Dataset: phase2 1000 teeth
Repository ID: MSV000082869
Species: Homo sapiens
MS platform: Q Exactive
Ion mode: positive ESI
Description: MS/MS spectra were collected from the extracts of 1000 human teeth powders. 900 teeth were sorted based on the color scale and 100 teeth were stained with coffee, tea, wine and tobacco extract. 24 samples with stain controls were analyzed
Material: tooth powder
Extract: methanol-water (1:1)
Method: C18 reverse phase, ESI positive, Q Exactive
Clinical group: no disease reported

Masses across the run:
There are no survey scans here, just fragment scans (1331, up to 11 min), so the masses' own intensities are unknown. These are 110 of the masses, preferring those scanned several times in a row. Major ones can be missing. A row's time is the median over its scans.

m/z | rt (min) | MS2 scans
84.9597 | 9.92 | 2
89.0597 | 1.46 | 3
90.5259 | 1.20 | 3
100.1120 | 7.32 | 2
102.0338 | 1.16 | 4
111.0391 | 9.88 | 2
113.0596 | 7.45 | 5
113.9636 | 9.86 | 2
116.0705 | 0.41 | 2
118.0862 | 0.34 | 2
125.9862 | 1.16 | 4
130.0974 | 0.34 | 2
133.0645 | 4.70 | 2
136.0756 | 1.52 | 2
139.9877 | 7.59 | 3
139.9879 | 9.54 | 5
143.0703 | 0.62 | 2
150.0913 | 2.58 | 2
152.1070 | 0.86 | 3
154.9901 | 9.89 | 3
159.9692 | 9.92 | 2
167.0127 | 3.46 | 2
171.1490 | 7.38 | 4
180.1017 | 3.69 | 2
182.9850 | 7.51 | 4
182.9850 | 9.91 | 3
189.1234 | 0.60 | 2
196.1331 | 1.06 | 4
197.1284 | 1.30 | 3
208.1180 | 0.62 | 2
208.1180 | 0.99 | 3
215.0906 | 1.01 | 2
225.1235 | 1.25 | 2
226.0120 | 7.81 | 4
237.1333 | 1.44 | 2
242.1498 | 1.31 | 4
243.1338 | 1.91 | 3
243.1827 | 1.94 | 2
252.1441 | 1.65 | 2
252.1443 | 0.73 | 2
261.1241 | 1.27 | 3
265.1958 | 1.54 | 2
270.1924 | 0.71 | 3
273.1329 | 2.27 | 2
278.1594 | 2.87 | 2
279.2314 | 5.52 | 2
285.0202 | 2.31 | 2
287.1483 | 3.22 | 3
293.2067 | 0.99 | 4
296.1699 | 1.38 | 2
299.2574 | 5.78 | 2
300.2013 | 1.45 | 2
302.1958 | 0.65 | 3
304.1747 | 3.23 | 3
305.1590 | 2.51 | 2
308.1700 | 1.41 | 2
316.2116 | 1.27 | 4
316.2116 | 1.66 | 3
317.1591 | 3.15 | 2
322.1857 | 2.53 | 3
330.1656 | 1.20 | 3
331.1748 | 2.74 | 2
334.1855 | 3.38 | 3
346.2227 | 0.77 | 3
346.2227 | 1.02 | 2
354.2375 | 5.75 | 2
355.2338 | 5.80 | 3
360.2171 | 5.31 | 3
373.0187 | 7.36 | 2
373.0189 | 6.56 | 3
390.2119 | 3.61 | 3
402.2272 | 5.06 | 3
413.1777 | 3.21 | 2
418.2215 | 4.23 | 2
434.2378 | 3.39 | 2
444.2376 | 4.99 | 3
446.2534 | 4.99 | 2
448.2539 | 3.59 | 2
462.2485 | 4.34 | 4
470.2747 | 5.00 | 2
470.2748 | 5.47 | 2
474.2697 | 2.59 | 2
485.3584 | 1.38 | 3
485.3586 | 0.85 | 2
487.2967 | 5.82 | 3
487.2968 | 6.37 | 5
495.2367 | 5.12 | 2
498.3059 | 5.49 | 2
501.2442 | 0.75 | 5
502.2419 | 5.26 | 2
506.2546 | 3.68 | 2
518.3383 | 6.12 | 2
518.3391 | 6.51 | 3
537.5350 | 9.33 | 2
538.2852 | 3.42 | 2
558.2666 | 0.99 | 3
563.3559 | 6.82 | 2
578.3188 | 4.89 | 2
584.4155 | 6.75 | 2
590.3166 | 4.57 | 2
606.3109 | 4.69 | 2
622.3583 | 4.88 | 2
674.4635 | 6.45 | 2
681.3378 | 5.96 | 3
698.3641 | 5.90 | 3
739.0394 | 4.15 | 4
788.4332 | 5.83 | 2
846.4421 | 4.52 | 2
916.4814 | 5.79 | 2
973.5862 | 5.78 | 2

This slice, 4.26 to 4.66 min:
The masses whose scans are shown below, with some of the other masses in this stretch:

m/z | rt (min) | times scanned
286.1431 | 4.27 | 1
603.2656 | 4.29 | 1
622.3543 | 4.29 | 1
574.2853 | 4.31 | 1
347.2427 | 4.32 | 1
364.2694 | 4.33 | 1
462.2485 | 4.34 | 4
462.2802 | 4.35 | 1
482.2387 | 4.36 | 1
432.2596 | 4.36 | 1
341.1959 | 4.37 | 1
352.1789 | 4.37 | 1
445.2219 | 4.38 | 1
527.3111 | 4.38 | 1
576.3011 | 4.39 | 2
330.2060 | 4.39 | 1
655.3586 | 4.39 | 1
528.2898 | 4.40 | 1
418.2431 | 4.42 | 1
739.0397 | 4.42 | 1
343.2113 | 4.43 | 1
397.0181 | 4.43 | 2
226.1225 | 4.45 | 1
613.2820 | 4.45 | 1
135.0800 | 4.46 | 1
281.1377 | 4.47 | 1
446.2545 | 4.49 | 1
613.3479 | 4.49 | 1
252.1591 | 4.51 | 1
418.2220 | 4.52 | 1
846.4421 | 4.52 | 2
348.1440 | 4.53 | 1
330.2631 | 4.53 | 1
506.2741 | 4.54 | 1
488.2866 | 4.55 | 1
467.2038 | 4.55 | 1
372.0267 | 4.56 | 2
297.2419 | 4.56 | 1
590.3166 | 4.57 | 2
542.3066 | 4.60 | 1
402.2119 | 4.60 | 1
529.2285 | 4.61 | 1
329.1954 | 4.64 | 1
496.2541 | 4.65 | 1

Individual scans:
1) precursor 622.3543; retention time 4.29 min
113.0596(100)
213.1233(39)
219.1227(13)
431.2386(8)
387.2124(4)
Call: Small ions: 113.0596 C6H9O2+. Tentative formulas, best first: C28H52N3O12+ 0.50. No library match.

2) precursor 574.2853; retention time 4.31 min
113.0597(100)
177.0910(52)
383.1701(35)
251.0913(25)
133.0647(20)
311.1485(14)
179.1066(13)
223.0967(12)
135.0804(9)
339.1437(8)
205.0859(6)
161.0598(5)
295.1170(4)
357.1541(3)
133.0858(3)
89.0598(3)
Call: Ion C27H44NO12+, likely [M+NH4]+ of C27H40O12; structure open. Estimated probability 0.86. Likely class: Carboxylic acids and derivatives.
Peak formulas, by exact mass: m/z 113.0597 C6H9O2+ | m/z 133.0647 C9H9O+ | m/z 135.0804 C9H11O+ | m/z 161.0598 C10H9O2+ | m/z 177.0910 C11H13O2+ | m/z 179.1066 C11H15O2+ | m/z 205.0859 C12H13O3+ | m/z 223.0967 C12H15O4+ | m/z 251.0913 C13H15O5+ | m/z 295.1170 C15H19O6+ | m/z 311.1485 C16H23O6+ | m/z 339.1437 C17H23O7+ | m/z 383.1701 C19H27O8+ loss of C8H17NO4

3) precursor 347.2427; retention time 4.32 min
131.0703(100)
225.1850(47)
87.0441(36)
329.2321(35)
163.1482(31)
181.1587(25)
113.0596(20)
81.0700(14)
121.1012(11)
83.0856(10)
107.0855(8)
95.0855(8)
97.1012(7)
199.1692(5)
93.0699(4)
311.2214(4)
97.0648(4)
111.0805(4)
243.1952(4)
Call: Ion C18H35O6+, likely [M+H]+ of C18H34O6; structure open. Estimated probability 0.96.
Peak formulas, by exact mass: m/z 81.0700 C6H9+ | m/z 83.0856 C6H11+ | m/z 87.0441 C4H7O2+ | m/z 93.0699 C7H9+ | m/z 95.0855 C7H11+ | m/z 97.1012 C7H13+ | m/z 107.0855 C8H11+ | m/z 113.0596 C6H9O2+ | m/z 121.1012 C9H13+ | m/z 131.0703 C6H11O3+ | m/z 163.1482 C12H19+ | m/z 181.1587 C12H21O+ loss of C6H14O5 | m/z 199.1692 C12H23O2+ loss of C6H12O4 | m/z 225.1850 C14H25O2+ loss of C4H10O4 | m/z 311.2214 C18H31O4+ loss of 2 H2O | m/z 329.2321 C18H33O5+ loss of H2O

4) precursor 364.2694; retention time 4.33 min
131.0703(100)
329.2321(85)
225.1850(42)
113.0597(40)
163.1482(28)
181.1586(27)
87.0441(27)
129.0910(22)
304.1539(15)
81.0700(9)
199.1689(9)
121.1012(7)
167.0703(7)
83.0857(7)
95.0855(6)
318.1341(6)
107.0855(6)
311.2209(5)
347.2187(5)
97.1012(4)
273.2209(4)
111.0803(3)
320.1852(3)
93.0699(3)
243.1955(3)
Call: Comes out with scan 3, and together they fit one molecule, C18H34O6, as [M+H]+ there and [M+NH4]+ here. So this ion is probably C18H38NO6+.
Peak formulas, by exact mass: m/z 81.0700 C6H9+ | m/z 83.0857 C6H11+ | m/z 87.0441 C4H7O2+ | m/z 95.0855 C7H11+ | m/z 97.1012 C7H13+ | m/z 107.0855 C8H11+ | m/z 113.0597 C6H9O2+ | m/z 121.1012 C9H13+ | m/z 129.0910 C7H13O2+ | m/z 131.0703 C6H11O3+ | m/z 163.1482 C12H19+ | m/z 167.0703 C9H11O3+ | m/z 181.1586 C12H21O+ | m/z 199.1689 C12H23O2+ loss of C6H15NO4 | m/z 311.2209 C18H31O4+ loss of 2 H2O + NH3 | m/z 329.2321 C18H33O5+ loss of H2O + NH3

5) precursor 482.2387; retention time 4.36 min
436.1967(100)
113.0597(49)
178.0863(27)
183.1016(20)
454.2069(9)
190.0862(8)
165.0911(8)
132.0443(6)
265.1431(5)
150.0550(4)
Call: Composition C24H36NO9+; not identified further. Estimated probability 0.96. Likely class: Benzene and substituted derivatives.
Peak formulas, by exact mass: m/z 113.0597 C6H9O2+ | m/z 132.0443 C8H6NO+ | m/z 150.0550 C8H8NO2+ | m/z 165.0911 C10H13O2+ | m/z 178.0863 C10H12NO2+ | m/z 183.1016 C10H15O3+ | m/z 190.0862 C11H12NO2+ | m/z 265.1431 C15H21O4+ | m/z 436.1967 C22H30NO8+ loss of C2H6O | m/z 454.2069 C22H32NO9+ loss of C2H4

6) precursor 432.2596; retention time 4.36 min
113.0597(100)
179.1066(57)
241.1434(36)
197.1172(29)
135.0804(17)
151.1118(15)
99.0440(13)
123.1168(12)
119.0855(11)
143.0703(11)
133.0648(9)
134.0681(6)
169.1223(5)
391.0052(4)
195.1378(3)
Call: Small ions: 151.1118 C10H15O+, 143.0703 C7H11O3+, 135.0804 C9H11O+, 123.1168 C9H15+, 119.0855 C9H11+, 113.0597 C6H9O2+, 99.0440 C5H7O2+. Tentative formulas, best first: C21H38NO8+ 0.38. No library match.

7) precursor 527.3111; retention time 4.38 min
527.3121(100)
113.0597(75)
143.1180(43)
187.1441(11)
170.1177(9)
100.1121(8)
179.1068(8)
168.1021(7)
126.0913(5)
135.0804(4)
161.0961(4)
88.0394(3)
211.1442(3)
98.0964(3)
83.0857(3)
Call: Tentative formulas, best first: C30H43N2O6+ 0.59. If C30H43N2O6+: fragments: 211.1442 C11H19N2O2+, 187.1441 C9H19N2O2+, 179.1068 C11H15O2+, 170.1177 C9H16NO2+, 168.1021 C9H14NO2+, 161.0961 C11H13O+, 143.1180 C7H15N2O+, 135.0804 C9H11O+, 126.0913 C7H12NO+, 113.0597 C6H9O2+, 100.1121 C6H14N+, 88.0394 C3H6NO2+. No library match.

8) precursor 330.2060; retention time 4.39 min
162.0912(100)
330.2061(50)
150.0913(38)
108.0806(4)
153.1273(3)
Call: Composition C20H28NO3+; not identified further. Estimated probability 0.99.
Peak formulas, by exact mass: m/z 150.0913 C9H12NO+ loss of C11H16O2 | m/z 162.0912 C10H12NO+ loss of C10H16O2 | m/z 330.2061 C20H28NO3+ (precursor)

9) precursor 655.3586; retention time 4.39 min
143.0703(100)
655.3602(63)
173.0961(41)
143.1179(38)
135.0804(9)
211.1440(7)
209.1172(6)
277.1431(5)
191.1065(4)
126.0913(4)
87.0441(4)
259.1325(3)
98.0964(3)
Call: Small ions: 143.1179 C7H15N2O+, 143.0703 C7H11O3+, 135.0804 C9H11O+. Tentative formulas, best first: C36H51N2O9+ 0.22. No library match.

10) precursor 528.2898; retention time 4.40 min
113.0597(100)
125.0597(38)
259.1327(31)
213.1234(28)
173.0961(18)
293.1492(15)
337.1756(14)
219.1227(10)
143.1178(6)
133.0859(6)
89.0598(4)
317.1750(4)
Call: Small ions: 143.1178 C7H15N2O+, 133.0859 C6H13O3+, 125.0597 C7H9O2+, 113.0597 C6H9O2+. No formula scored well. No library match.

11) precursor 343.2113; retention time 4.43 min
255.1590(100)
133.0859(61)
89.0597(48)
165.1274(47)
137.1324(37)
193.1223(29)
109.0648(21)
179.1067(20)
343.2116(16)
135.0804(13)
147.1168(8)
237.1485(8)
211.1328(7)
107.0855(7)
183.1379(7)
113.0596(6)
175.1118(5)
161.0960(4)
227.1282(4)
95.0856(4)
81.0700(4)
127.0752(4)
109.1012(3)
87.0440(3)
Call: Tentative composition C18H31O6+. Estimated probability 0.83.
Peak formulas, by exact mass: m/z 89.0597 C4H9O2+ | m/z 107.0855 C8H11+ | m/z 109.0648 C7H9O+ | m/z 113.0596 C6H9O2+ | m/z 133.0859 C6H13O3+ | m/z 135.0804 C9H11O+ | m/z 137.1324 C10H17+ | m/z 147.1168 C11H15+ loss of C7H16O6 | m/z 161.0960 C11H13O+ | m/z 165.1274 C11H17O+ loss of C7H14O5 | m/z 175.1118 C12H15O+ | m/z 179.1067 C11H15O2+ loss of C7H16O4 | m/z 183.1379 C11H19O2+ loss of C7H12O4 | m/z 193.1223 C12H17O2+ loss of C6H14O4 | m/z 211.1328 C12H19O3+ loss of C6H12O3 | m/z 227.1282 C12H19O4+ loss of C6H12O2 | m/z 237.1485 C14H21O3+ loss of C4H10O3 | m/z 255.1590 C14H23O4+ loss of C4H8O2 | m/z 343.2116 C18H31O6+ (precursor)

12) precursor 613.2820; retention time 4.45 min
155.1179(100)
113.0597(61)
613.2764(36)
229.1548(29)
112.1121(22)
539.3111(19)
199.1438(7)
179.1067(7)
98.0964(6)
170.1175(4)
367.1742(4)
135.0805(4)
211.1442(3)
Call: Small ions: 155.1179 C8H15N2O+, 113.0597 C6H9O2+, 112.1121 C7H14N+, 98.0964 C6H12N+. Tentative formulas, best first: C26H49N2O10S2+ 0.12. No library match.

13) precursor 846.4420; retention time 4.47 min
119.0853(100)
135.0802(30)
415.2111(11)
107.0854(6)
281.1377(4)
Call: Tentative composition C48H64NO12+. This ion alone may not settle the call. Estimated probability 0.67.
Peak formulas, by exact mass: m/z 107.0854 C8H11+ | m/z 119.0853 C9H11+ | m/z 135.0802 C9H11O+ | m/z 415.2111 C24H31O6+

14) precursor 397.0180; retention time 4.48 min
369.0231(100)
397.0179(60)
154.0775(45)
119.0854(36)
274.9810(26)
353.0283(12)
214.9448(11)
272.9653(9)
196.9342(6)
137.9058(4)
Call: Precursor loses CO to 369.0231, CO2 to 353.0283. Small ions: 119.0854 C9H11+. Tentative formulas, best first: C19H14BrN2O3+ 0.32. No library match.

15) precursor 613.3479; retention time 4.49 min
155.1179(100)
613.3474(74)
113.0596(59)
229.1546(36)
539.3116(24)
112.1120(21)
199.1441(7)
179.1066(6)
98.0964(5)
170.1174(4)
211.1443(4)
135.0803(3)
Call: Small ions: 155.1179 C8H15N2O+, 113.0596 C6H9O2+, 112.1120 C7H14N+. Tentative formulas, best first: C34H49N2O8+ 0.30. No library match.

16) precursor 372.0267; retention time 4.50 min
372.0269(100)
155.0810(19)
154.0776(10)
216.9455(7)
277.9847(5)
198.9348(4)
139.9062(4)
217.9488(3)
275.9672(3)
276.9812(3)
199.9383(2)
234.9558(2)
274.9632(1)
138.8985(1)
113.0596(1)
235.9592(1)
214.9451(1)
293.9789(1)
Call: Reads as inorganic or metal-containing ion. Estimated probability 0.80.

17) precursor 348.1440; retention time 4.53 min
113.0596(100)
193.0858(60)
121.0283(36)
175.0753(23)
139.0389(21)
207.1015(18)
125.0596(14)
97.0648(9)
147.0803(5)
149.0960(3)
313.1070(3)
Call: Ion C18H22NO6+, likely [M+NH4]+ of C18H18O6; structure open. Estimated probability 0.96. Likely class: Benzene and substituted derivatives.
Peak formulas, by exact mass: m/z 97.0648 C6H9O+ | m/z 113.0596 C6H9O2+ | m/z 121.0283 C7H5O2+ | m/z 125.0596 C7H9O2+ | m/z 139.0389 C7H7O3+ | m/z 147.0803 C10H11O+ | m/z 175.0753 C11H11O2+ loss of C7H11NO4 | m/z 193.0858 C11H13O3+ loss of C7H9NO3 | m/z 207.1015 C12H15O3+ loss of C6H7NO3
Candidates for C18H18O6 [M+NH4]+, with the chance of each: 2-[4-(2-carboxyphenoxy)butoxy]benzoic acid, O=C(O)c1ccccc1OCCCCOc1ccccc1C(=O)O, p=0.08 | 4-[4-(4-carboxyphenoxy)butoxy]benzoic acid, O=C(O)c1ccc(OCCCCOc2ccc(C(=O)O)cc2)cc1, p=0.03 | none of these, p=0.89

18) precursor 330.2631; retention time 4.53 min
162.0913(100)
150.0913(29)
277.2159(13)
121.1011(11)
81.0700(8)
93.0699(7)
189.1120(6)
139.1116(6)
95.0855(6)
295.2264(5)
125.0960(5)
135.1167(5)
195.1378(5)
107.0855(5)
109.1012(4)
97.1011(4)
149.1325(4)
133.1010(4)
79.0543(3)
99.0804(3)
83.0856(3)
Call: Tentative composition C18H36NO4+. Estimated probability 0.87.
Peak formulas, by exact mass: m/z 81.0700 C6H9+ | m/z 93.0699 C7H9+ | m/z 95.0855 C7H11+ | m/z 107.0855 C8H11+ | m/z 109.1012 C8H13+ | m/z 121.1011 C9H13+ | m/z 125.0960 C8H13O+ | m/z 135.1167 C10H15+ | m/z 139.1116 C9H15O+ loss of C9H21NO3 | m/z 150.0913 C9H12NO+ | m/z 162.0913 C10H12NO+ | m/z 189.1120 C9H17O4+ loss of C9H19N | m/z 277.2159 C18H29O2+ loss of 2 H2O + NH3 | m/z 295.2264 C18H31O3+ loss of H2O + NH3

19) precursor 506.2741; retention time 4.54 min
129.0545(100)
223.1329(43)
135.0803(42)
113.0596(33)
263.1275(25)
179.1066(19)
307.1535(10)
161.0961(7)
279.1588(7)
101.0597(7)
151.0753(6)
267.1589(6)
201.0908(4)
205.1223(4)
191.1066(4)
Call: Ion C27H40NO8+, likely [M+NH4]+ of C27H36O8; structure open. Estimated probability 0.97.
Peak formulas, by exact mass: m/z 101.0597 C5H9O2+ | m/z 113.0596 C6H9O2+ | m/z 129.0545 C6H9O3+ | m/z 135.0803 C9H11O+ | m/z 151.0753 C9H11O2+ | m/z 161.0961 C11H13O+ | m/z 179.1066 C11H15O2+ | m/z 223.1329 C13H19O3+ | m/z 263.1275 C15H19O4+ | m/z 267.1589 C15H23O4+ | m/z 279.1588 C16H23O4+ | m/z 307.1535 C17H23O5+ loss of C10H17NO3

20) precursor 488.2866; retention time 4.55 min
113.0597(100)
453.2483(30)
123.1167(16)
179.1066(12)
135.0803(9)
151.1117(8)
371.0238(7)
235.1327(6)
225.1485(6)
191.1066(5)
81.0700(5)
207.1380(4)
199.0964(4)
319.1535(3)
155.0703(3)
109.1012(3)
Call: Ion C24H42NO9+, likely [M+NH4]+ of C24H38O9; structure open. Estimated probability 0.82.
Peak formulas, by exact mass: m/z 81.0700 C6H9+ | m/z 113.0597 C6H9O2+ | m/z 123.1167 C9H15+ | m/z 135.0803 C9H11O+ | m/z 151.1117 C10H15O+ | m/z 179.1066 C11H15O2+ | m/z 191.1066 C12H15O2+ | m/z 225.1485 C13H21O3+ | m/z 235.1327 C14H19O3+ | m/z 453.2483 C24H37O8+ loss of H2O + NH3

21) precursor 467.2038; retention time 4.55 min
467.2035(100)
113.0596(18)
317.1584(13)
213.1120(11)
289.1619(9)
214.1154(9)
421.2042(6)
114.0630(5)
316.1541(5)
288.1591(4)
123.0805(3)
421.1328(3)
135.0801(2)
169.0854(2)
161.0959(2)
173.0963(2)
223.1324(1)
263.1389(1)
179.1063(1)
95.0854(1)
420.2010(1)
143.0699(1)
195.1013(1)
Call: Ion C25H32NaO7+, likely [M+Na]+ of C25H32O7; structure open. This ion alone may not settle the call. Estimated probability 0.79.
Peak formulas, by exact mass: m/z 113.0596 C6H9O2+ | m/z 123.0805 C8H11O+ | m/z 135.0801 C9H11O+ | m/z 161.0959 C11H13O+ | m/z 169.0854 C9H13O3+ | m/z 173.0963 C12H13O+ | m/z 179.1063 C11H15O2+ | m/z 213.1120 C11H17O4+ | m/z 223.1324 C13H19O3+ | m/z 467.2035 C25H32NaO7+ (precursor)

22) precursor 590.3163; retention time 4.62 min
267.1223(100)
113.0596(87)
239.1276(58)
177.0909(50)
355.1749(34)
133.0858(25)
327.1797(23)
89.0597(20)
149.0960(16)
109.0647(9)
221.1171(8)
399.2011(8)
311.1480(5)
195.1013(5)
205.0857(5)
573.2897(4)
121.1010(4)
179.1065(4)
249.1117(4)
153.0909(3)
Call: Ion C28H48NO12+, likely [M+NH4]+ of C28H44O12; structure open. Estimated probability 0.83.
Peak formulas, by exact mass: m/z 89.0597 C4H9O2+ | m/z 109.0647 C7H9O+ | m/z 113.0596 C6H9O2+ | m/z 121.1010 C9H13+ | m/z 133.0858 C6H13O3+ | m/z 149.0960 C10H13O+ | m/z 177.0909 C11H13O2+ | m/z 179.1065 C11H15O2+ | m/z 195.1013 C11H15O3+ | m/z 205.0857 C12H13O3+ | m/z 221.1171 C13H17O3+ | m/z 239.1276 C13H19O4+ | m/z 249.1117 C14H17O4+ | m/z 267.1223 C14H19O5+ | m/z 311.1480 C16H23O6+ | m/z 327.1797 C17H27O6+ | m/z 355.1749 C18H27O7+ | m/z 399.2011 C20H31O8+ loss of C8H17NO4 | m/z 573.2897 C28H45O12+ loss of NH3

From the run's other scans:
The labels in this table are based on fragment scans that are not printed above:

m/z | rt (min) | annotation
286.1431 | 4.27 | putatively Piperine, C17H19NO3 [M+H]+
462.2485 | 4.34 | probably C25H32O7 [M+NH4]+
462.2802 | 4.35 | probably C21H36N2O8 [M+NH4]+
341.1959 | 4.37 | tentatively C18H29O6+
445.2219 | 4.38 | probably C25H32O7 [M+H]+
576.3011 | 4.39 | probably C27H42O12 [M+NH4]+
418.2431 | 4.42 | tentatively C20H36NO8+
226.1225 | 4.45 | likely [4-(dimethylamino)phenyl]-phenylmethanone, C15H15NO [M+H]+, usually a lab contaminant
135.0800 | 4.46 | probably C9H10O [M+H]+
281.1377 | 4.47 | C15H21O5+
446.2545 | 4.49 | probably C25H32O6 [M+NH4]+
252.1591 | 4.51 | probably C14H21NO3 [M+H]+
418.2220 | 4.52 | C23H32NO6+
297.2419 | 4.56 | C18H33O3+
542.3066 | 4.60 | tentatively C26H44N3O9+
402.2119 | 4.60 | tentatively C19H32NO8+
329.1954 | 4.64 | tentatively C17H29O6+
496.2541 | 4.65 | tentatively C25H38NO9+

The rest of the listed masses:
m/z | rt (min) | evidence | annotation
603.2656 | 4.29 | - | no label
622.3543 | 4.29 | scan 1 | no label
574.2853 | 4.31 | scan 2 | probably C27H40O12 [M+NH4]+
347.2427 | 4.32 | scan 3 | probably C18H34O6 [M+H]+
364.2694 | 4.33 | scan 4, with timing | probably [M+NH4]+ of the molecule that gives 347.2427 (C18H34O6)
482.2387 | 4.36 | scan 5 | C24H36NO9+
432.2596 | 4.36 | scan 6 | no label
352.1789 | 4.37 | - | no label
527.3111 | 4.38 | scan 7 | no label
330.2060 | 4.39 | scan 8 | C20H28NO3+
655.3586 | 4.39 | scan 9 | no label
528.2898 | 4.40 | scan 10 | no label
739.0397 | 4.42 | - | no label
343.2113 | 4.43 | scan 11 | tentatively C18H31O6+
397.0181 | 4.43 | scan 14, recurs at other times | no label (perhaps background, or a peak's tail)
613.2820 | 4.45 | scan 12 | no label
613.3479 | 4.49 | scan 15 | no label
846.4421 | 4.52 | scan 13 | tentatively C48H64NO12+
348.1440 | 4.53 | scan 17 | probably C18H18O6 [M+NH4]+
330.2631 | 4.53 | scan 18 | tentatively C18H36NO4+
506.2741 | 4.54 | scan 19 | probably C27H36O8 [M+NH4]+
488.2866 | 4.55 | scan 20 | probably C24H38O9 [M+NH4]+
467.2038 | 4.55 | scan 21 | probably C25H32O7 [M+Na]+
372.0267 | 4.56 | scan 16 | probably an inorganic or metal-containing ion
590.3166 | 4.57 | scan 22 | probably C28H44O12 [M+NH4]+
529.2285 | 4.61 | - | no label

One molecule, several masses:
- At 4.32 min, 2 masses probably come from one molecule, C18H34O6: 347.2427 [M+H]+ and 364.2694 [M+NH4]+.